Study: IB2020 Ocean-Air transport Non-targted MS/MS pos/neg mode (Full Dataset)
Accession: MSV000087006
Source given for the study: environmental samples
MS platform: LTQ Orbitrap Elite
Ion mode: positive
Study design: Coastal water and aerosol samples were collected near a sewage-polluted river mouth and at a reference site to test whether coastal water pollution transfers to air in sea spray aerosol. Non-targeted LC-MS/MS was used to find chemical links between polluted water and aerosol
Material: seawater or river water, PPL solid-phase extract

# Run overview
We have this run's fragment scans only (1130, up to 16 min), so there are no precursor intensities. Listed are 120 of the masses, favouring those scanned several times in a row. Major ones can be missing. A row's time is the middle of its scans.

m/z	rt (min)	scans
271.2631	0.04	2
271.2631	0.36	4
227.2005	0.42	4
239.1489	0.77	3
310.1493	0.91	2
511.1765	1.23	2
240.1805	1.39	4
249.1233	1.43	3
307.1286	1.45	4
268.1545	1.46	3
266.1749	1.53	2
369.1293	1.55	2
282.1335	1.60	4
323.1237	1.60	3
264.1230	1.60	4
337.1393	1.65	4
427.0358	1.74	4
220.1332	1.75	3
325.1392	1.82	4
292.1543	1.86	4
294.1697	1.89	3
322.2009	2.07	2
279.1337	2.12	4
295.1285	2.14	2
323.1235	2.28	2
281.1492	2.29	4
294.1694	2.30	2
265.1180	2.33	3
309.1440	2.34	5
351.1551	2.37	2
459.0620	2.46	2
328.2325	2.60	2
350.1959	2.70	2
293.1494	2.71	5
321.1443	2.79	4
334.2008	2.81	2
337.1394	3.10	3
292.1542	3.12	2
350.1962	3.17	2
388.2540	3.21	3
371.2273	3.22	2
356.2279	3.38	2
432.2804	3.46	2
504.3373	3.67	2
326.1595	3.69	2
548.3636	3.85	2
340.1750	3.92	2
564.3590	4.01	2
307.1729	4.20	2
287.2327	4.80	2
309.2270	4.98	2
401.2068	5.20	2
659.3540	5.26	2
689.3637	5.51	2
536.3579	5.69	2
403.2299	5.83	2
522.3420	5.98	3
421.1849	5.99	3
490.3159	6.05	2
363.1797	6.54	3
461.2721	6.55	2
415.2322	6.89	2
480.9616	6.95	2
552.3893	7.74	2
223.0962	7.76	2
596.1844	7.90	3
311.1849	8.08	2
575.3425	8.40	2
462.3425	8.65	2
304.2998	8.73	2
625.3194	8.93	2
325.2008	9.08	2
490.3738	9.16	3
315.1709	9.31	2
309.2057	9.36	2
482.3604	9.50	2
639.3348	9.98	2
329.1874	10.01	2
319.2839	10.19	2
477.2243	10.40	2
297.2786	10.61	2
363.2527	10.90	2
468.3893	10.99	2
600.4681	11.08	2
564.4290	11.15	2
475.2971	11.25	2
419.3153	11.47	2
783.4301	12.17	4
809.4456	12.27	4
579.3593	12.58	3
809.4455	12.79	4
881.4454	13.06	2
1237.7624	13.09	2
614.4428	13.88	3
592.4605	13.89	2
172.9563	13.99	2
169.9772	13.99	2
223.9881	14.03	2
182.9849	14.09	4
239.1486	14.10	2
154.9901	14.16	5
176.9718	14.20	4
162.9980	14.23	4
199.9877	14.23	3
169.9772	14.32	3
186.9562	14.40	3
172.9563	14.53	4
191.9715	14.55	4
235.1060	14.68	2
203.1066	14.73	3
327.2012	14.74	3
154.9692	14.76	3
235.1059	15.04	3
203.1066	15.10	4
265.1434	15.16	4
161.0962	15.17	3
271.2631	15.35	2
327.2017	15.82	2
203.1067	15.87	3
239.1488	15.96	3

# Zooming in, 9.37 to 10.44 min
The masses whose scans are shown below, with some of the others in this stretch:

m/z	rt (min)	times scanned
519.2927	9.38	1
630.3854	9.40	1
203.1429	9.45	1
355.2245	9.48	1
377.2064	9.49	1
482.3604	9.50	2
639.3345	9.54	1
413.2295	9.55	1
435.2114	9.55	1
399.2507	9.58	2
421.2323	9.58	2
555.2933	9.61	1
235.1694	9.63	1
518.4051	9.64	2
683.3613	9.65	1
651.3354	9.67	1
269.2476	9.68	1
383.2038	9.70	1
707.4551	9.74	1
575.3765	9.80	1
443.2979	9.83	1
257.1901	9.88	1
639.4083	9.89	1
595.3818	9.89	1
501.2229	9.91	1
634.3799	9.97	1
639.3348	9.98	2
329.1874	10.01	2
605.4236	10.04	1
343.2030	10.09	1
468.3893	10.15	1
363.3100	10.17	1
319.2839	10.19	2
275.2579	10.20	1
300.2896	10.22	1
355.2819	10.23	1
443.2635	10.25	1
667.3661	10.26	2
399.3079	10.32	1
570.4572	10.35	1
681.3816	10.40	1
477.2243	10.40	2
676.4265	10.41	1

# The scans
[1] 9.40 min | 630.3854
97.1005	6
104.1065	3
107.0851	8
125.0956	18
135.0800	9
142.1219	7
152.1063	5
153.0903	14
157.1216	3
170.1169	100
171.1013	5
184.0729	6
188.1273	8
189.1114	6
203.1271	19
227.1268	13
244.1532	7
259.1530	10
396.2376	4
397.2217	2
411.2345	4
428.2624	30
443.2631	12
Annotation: Best ion formula, uncertain: C33H52N5O7+.
Possible structures for C33H51N5O7 [M+H]+ (probability): CCCCCC=CC(=O)NC(Cc1ccc(O)cc1)C(=O)NC(C=CC(=O)OCC)CCCNC(=NC)NC(=O)OC(C)(C)C (0.14); none of these (0.86)
Assigned peaks: m/z 97.1005 C7H13+; m/z 107.0851 C8H11+; m/z 125.0956 C8H13O+; m/z 135.0800 C9H11O+; m/z 142.1219 C8H16NO+; m/z 152.1063 C9H14NO+; m/z 153.0903 C9H13O2+; m/z 170.1169 C9H16NO2+; m/z 171.1013 C9H15O3+; m/z 188.1273 C9H18NO3+; m/z 189.1114 C9H17O4+; m/z 203.1271 C10H19O4+; m/z 227.1268 C12H19O4+; m/z 244.1532 C12H22NO4+; m/z 259.1530 C13H23O5+; m/z 396.2376 C22H30N5O2+; m/z 443.2631 C24H35N4O4+ (loss of C9H17NO3)

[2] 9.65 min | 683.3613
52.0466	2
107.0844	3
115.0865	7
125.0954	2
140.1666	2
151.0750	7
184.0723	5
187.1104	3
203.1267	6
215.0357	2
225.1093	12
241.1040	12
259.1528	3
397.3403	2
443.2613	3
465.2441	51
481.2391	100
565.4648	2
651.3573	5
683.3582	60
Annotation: Candidate ion formulas, none certain: C31H51N6O11+ 0.10. Fragments with one fitting formula: 151.0750 C9H11O2+, 115.0865 C5H11N2O+.

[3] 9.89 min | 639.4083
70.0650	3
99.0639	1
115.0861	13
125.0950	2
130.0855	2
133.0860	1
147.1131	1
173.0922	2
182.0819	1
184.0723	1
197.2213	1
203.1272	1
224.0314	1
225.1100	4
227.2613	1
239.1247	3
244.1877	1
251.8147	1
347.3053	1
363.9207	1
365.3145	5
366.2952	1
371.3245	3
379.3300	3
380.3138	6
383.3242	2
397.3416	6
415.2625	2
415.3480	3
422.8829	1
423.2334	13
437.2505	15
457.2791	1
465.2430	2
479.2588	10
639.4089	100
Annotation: Candidate ion formulas, none certain: C31H55N6O8+ 0.13. Fragments with one fitting formula: 130.0855 C6H12NO2+, 125.0950 C8H13O+, 115.0861 C5H11N2O+, 70.0650 C4H8N+.

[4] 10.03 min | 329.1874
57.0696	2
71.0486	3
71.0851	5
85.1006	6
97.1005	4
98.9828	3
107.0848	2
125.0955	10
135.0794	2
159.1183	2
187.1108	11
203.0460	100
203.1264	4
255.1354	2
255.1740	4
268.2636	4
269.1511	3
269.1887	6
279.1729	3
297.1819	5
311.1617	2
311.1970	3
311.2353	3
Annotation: Candidate ion formulas, none certain: C17H30O4P+ 0.20. Fragments with one fitting formula: 125.0955 C8H13O+, 85.1006 C6H13+, 71.0851 C5H11+.

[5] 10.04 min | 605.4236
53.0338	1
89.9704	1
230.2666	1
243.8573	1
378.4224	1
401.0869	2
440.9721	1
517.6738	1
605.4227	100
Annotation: Composition C30H62NaO10+; not identified further. This ion alone may not settle the call.

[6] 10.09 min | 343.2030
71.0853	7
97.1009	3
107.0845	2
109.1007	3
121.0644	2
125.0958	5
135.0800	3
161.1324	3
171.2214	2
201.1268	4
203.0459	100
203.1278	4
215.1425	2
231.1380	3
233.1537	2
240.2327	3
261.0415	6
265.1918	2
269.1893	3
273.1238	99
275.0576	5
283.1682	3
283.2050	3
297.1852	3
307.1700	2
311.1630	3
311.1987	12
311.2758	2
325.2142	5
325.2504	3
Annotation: Likely formula C18H31O4P ([M+H]+, ion C18H32O4P+).
Possible structures for C18H31O4P [M+H]+ (probability): CCC(C)(C)c1ccc(OP(=O)(OC)OC)c(C(C)(C)CC)c1 (in silico) (0.20); none of these (0.80)
Assigned peaks: m/z 71.0853 C5H11+; m/z 125.0958 C8H13O+; m/z 203.0459 C8H12O4P+ (loss of C10H20); m/z 273.1238 C13H22O4P+ (loss of C5H10)

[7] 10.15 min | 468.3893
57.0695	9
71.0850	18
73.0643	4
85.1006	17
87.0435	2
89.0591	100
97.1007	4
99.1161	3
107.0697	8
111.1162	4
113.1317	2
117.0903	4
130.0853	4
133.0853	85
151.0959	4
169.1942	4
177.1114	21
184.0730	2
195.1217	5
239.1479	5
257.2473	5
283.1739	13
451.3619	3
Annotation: Tentatively Hexaethylene glycol monododecyl ether, CCCCCCCCCCCCOCCOCCOCCOCCOCCOCCO or a related isomer (C24H50O7, [M+NH4]+). Likely class: Organooxygen compounds.
Assigned peaks: m/z 57.0695 C4H9+; m/z 71.0850 C5H11+; m/z 73.0643 C4H9O+; m/z 85.1006 C6H13+; m/z 107.0697 C4H11O3+; m/z 117.0903 C6H13O2+; m/z 195.1217 C8H19O5+; m/z 239.1479 C10H23O6+; m/z 283.1739 C12H27O7+ (loss of C12H27N)

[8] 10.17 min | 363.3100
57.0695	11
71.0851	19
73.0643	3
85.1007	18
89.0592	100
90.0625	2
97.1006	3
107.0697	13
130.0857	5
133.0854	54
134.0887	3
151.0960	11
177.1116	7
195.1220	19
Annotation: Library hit: 3,6,9,12-Tetraoxatetracosan-1-ol; C20H42O5; [M+H]+; CCCCCCCCCCCCOCCOCCOCCOCCO. Chain, branch and double-bond positions are not determined.
Assigned peaks: m/z 57.0695 C4H9+; m/z 71.0851 C5H11+; m/z 73.0643 C4H9O+; m/z 85.1007 C6H13+; m/z 97.1006 C7H13+; m/z 107.0697 C4H11O3+; m/z 151.0960 C6H15O4+; m/z 195.1220 C8H19O5+ (loss of C12H24)

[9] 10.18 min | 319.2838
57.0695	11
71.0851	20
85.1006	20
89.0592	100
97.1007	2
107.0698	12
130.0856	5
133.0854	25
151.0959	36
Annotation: [M+H]+ of Triethylene Glycol Monododecyl Ether (C18H38O4); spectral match. CCCCCCCCCCCCOCCOCCOCCO Chain isomers are possible.
Assigned peaks: m/z 57.0695 C4H9+; m/z 71.0851 C5H11+; m/z 85.1006 C6H13+; m/z 97.1007 C7H13+; m/z 107.0698 C4H11O3+; m/z 151.0959 C6H15O4+ (loss of C12H24)

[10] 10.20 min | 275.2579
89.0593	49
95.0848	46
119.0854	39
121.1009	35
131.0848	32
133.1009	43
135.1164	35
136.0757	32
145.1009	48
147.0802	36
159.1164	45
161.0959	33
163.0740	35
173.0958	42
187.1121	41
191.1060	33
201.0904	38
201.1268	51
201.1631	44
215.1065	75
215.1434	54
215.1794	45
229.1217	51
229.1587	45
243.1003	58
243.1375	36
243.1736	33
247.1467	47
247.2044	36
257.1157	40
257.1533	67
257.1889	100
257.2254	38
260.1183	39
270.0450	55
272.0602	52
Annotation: Composition C16H35O3+; not identified further. This scan alone may not settle the call.

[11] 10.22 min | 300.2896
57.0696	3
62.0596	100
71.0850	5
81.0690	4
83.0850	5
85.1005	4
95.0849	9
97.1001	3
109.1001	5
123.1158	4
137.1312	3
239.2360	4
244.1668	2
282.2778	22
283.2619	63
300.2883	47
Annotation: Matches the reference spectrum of Palmitoylethanolamide. Formula C18H37NO2, ion [M+H]+, structure CCCCCCCCCCCCCCCC(=O)NCCO. Branching and double-bond position are not determined by this spectrum.
Assigned peaks: m/z 57.0696 C4H9+; m/z 62.0596 C2H8NO+; m/z 71.0850 C5H11+; m/z 81.0690 C6H9+; m/z 83.0850 C6H11+; m/z 85.1005 C6H13+; m/z 95.0849 C7H11+; m/z 97.1001 C7H13+; m/z 109.1001 C8H13+; m/z 123.1158 C9H15+; m/z 282.2778 C18H36NO+ (loss of H2O); m/z 283.2619 C18H35O2+ (loss of NH3); m/z 300.2883 C18H38NO2+ precursor

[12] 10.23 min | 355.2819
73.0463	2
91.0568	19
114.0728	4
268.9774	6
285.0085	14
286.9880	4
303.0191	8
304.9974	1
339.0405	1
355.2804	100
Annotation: Composition C19H40NaO4+; not identified further. This ion alone may not settle the call.

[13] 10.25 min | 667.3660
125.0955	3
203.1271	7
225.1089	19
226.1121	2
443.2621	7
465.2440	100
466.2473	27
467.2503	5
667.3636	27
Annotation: Likely formula C33H56O12 ([M+Na]+, ion C33H56NaO12+).
Possible structures for C33H56O12 [M+Na]+ (probability): COC(=O)CCCCCCCC(=O)OCC(COC(=O)CCCCCCCC(=O)OC)OC(=O)CCCCCCCC(=O)OC (in silico) (0.20); none of these (0.80)
Assigned peaks: m/z 203.1271 C10H19O4+; m/z 225.1089 C10H18NaO4+; m/z 443.2621 C23H39O8+; m/z 465.2440 C23H38NaO8+; m/z 667.3636 C33H56NaO12+ precursor

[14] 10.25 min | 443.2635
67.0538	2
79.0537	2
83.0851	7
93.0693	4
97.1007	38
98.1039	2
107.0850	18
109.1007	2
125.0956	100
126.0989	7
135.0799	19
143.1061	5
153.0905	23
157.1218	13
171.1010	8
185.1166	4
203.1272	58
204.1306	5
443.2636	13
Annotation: Likely formula C23H38O8 ([M+H]+, ion C23H39O8+).
Assigned peaks: m/z 83.0851 C6H11+; m/z 97.1007 C7H13+; m/z 107.0850 C8H11+; m/z 125.0956 C8H13O+; m/z 135.0799 C9H11O+; m/z 143.1061 C8H15O2+; m/z 153.0905 C9H13O2+; m/z 157.1218 C9H17O2+; m/z 171.1010 C9H15O3+; m/z 185.1166 C10H17O3+; m/z 203.1272 C10H19O4+; m/z 443.2636 C23H39O8+ precursor

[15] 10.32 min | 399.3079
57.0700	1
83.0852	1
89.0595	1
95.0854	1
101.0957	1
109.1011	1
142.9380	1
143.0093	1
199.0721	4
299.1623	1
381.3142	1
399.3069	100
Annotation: Composition C21H44NaO5+; not identified further. This ion alone may not settle the call.

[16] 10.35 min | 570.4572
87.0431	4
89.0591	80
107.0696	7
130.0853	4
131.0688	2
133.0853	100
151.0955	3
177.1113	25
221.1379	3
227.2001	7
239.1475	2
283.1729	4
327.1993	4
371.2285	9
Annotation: Likely formula C29H60O9 ([M+NH4]+, ion C29H64NO9+). Likely class: Organooxygen compounds.
Possible structures for C29H60O9 [M+NH4]+ (probability): CCCCCCCCCCCC(C)OCCOCCOCCOCCOCCOCCOCCOCCO (0.26); CCCCCCCCCCCCCOCCOCCOCCOCCOCCOCCOCCOCCO (0.14); CCCCCCCCCCC(CC)OCCOCCOCCOCCOCCOCCOCCOCCO (in silico) (0.04); CCCCCCC(CCCCCC)OCCOCCOCCOCCOCCOCCOCCOCCO (in silico) (0.03); none of these (0.53)
Assigned peaks: m/z 89.0591 C4H9O2+; m/z 107.0696 C4H11O3+; m/z 133.0853 C6H13O3+; m/z 177.1113 C8H17O4+; m/z 227.2001 C14H27O2+; m/z 283.1729 C12H27O7+; m/z 327.1993 C14H31O8+

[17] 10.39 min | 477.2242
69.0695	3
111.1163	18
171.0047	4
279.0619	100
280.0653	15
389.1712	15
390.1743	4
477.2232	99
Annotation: Tentatively CC(C)C(=O)OCC(C)(C)C(OC(=O)c1ccccc1C(=O)OCc1ccccc1)C(C)C or a related isomer (C27H34O6, [M+Na]+).
Assigned peaks: m/z 111.1163 C8H15+; m/z 279.0619 C15H12NaO4+ (loss of C12H22O2); m/z 389.1712 C23H26NaO4+ (loss of C4H8O2); m/z 477.2232 C27H34NaO6+ precursor

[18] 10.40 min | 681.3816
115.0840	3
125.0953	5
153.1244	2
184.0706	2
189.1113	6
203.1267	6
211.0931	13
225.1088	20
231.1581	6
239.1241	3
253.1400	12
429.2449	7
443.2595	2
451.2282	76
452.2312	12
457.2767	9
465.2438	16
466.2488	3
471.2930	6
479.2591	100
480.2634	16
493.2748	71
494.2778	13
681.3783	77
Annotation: Fragments with one fitting formula: 125.0953 C8H13O+.

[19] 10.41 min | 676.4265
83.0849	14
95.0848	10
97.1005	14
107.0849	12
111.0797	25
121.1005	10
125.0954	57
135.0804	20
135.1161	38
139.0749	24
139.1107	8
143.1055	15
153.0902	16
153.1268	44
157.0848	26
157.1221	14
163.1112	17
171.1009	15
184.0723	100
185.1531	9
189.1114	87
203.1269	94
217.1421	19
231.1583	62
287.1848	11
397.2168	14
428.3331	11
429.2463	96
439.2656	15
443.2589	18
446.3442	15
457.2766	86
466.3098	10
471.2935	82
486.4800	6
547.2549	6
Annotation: Fragments with one fitting formula: 171.1009 C9H15O3+, 163.1112 C11H15O+, 157.1221 C9H17O2+, 157.0848 C8H13O3+, 153.1268 C10H17O+, 139.1107 C9H15O+, 139.0749 C8H11O2+, 135.1161 C10H15+, 135.0804 C9H11O+, 125.0954 C8H13O+, 121.1005 C9H13+, 111.0797 C7H11O+, 107.0849 C8H11+, 97.1005 C7H13+, 95.0848 C7H11+, 83.0849 C6H11+.

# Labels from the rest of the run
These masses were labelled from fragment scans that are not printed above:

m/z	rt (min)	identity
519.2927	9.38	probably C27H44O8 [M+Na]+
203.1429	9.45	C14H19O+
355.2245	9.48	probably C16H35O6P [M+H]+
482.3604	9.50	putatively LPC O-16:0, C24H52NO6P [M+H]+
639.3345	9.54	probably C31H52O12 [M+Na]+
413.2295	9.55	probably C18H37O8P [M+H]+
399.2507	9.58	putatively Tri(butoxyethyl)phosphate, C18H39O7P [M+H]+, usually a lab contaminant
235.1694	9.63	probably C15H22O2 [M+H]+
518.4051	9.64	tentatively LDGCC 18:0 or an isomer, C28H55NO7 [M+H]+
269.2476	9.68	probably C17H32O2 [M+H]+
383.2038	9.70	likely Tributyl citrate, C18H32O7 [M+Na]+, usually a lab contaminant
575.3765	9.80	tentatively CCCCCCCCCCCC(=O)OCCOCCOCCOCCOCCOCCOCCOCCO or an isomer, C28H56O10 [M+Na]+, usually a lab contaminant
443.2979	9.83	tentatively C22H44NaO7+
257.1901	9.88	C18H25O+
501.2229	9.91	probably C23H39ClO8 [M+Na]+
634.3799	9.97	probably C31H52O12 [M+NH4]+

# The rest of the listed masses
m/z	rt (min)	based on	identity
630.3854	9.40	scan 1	tentatively C33H52N5O7+
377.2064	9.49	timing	probably [M+Na]+ of the molecule that gives 355.2245 (C16H35O6P)
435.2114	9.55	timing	probably [M+Na]+ of the molecule that gives 413.2295 (C18H37O8P)
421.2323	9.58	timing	probably [M+Na]+ of the molecule that gives 399.2507 (putatively Tri(butoxyethyl)phosphate), usually a lab contaminant
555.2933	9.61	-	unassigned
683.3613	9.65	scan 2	unassigned
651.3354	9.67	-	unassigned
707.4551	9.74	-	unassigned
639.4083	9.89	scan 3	unassigned
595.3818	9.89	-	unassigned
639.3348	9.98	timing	probably [M+Na]+ of the molecule that gives 634.3799 (C31H52O12)
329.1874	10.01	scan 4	unassigned
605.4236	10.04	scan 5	probably C30H62NaO10+
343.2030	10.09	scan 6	probably C18H31O4P [M+H]+
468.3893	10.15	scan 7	tentatively Hexaethylene glycol monododecyl ether or an isomer, C24H50O7 [M+NH4]+, usually a lab contaminant
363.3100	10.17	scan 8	putatively 3,6,9,12-Tetraoxatetracosan-1-ol or an isomer, C20H42O5 [M+H]+, usually a lab contaminant
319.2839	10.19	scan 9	putatively Triethylene Glycol Monododecyl Ether or an isomer, C18H38O4 [M+H]+, usually a lab contaminant
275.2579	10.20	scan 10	probably C16H35O3+
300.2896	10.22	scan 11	putatively Palmitoylethanolamide or an isomer, C18H37NO2 [M+H]+
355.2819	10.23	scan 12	probably C19H40NaO4+
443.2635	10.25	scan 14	probably C23H38O8 [M+H]+
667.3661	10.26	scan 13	probably C33H56O12 [M+Na]+
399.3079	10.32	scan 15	probably C21H44NaO5+
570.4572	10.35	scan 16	probably C29H60O9 [M+NH4]+
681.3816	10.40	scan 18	unassigned
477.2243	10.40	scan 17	tentatively CC(C)C(=O)OCC(C)(C)C(OC(=O)c1ccccc1C(=O)OCc1ccccc1)C(C)C or an isomer, C27H34O6 [M+Na]+, usually a lab contaminant
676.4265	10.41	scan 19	unassigned

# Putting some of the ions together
- At 9.48 min, 2 masses probably come from one molecule, C16H35O6P: 355.2245 [M+H]+ and 377.2064 [M+Na]+.
- At 9.55 min, 2 masses probably come from one molecule, C18H37O8P: 413.2295 [M+H]+ and 435.2114 [M+Na]+.
- At 9.58 min, 2 masses probably come from one molecule, putatively Tri(butoxyethyl)phosphate (C18H39O7P), usually a lab contaminant: 399.2507 [M+H]+ and 421.2323 [M+Na]+.
- At 9.97 min, 2 masses probably come from one molecule, C31H52O12: 634.3799 [M+NH4]+ and 639.3348 [M+Na]+.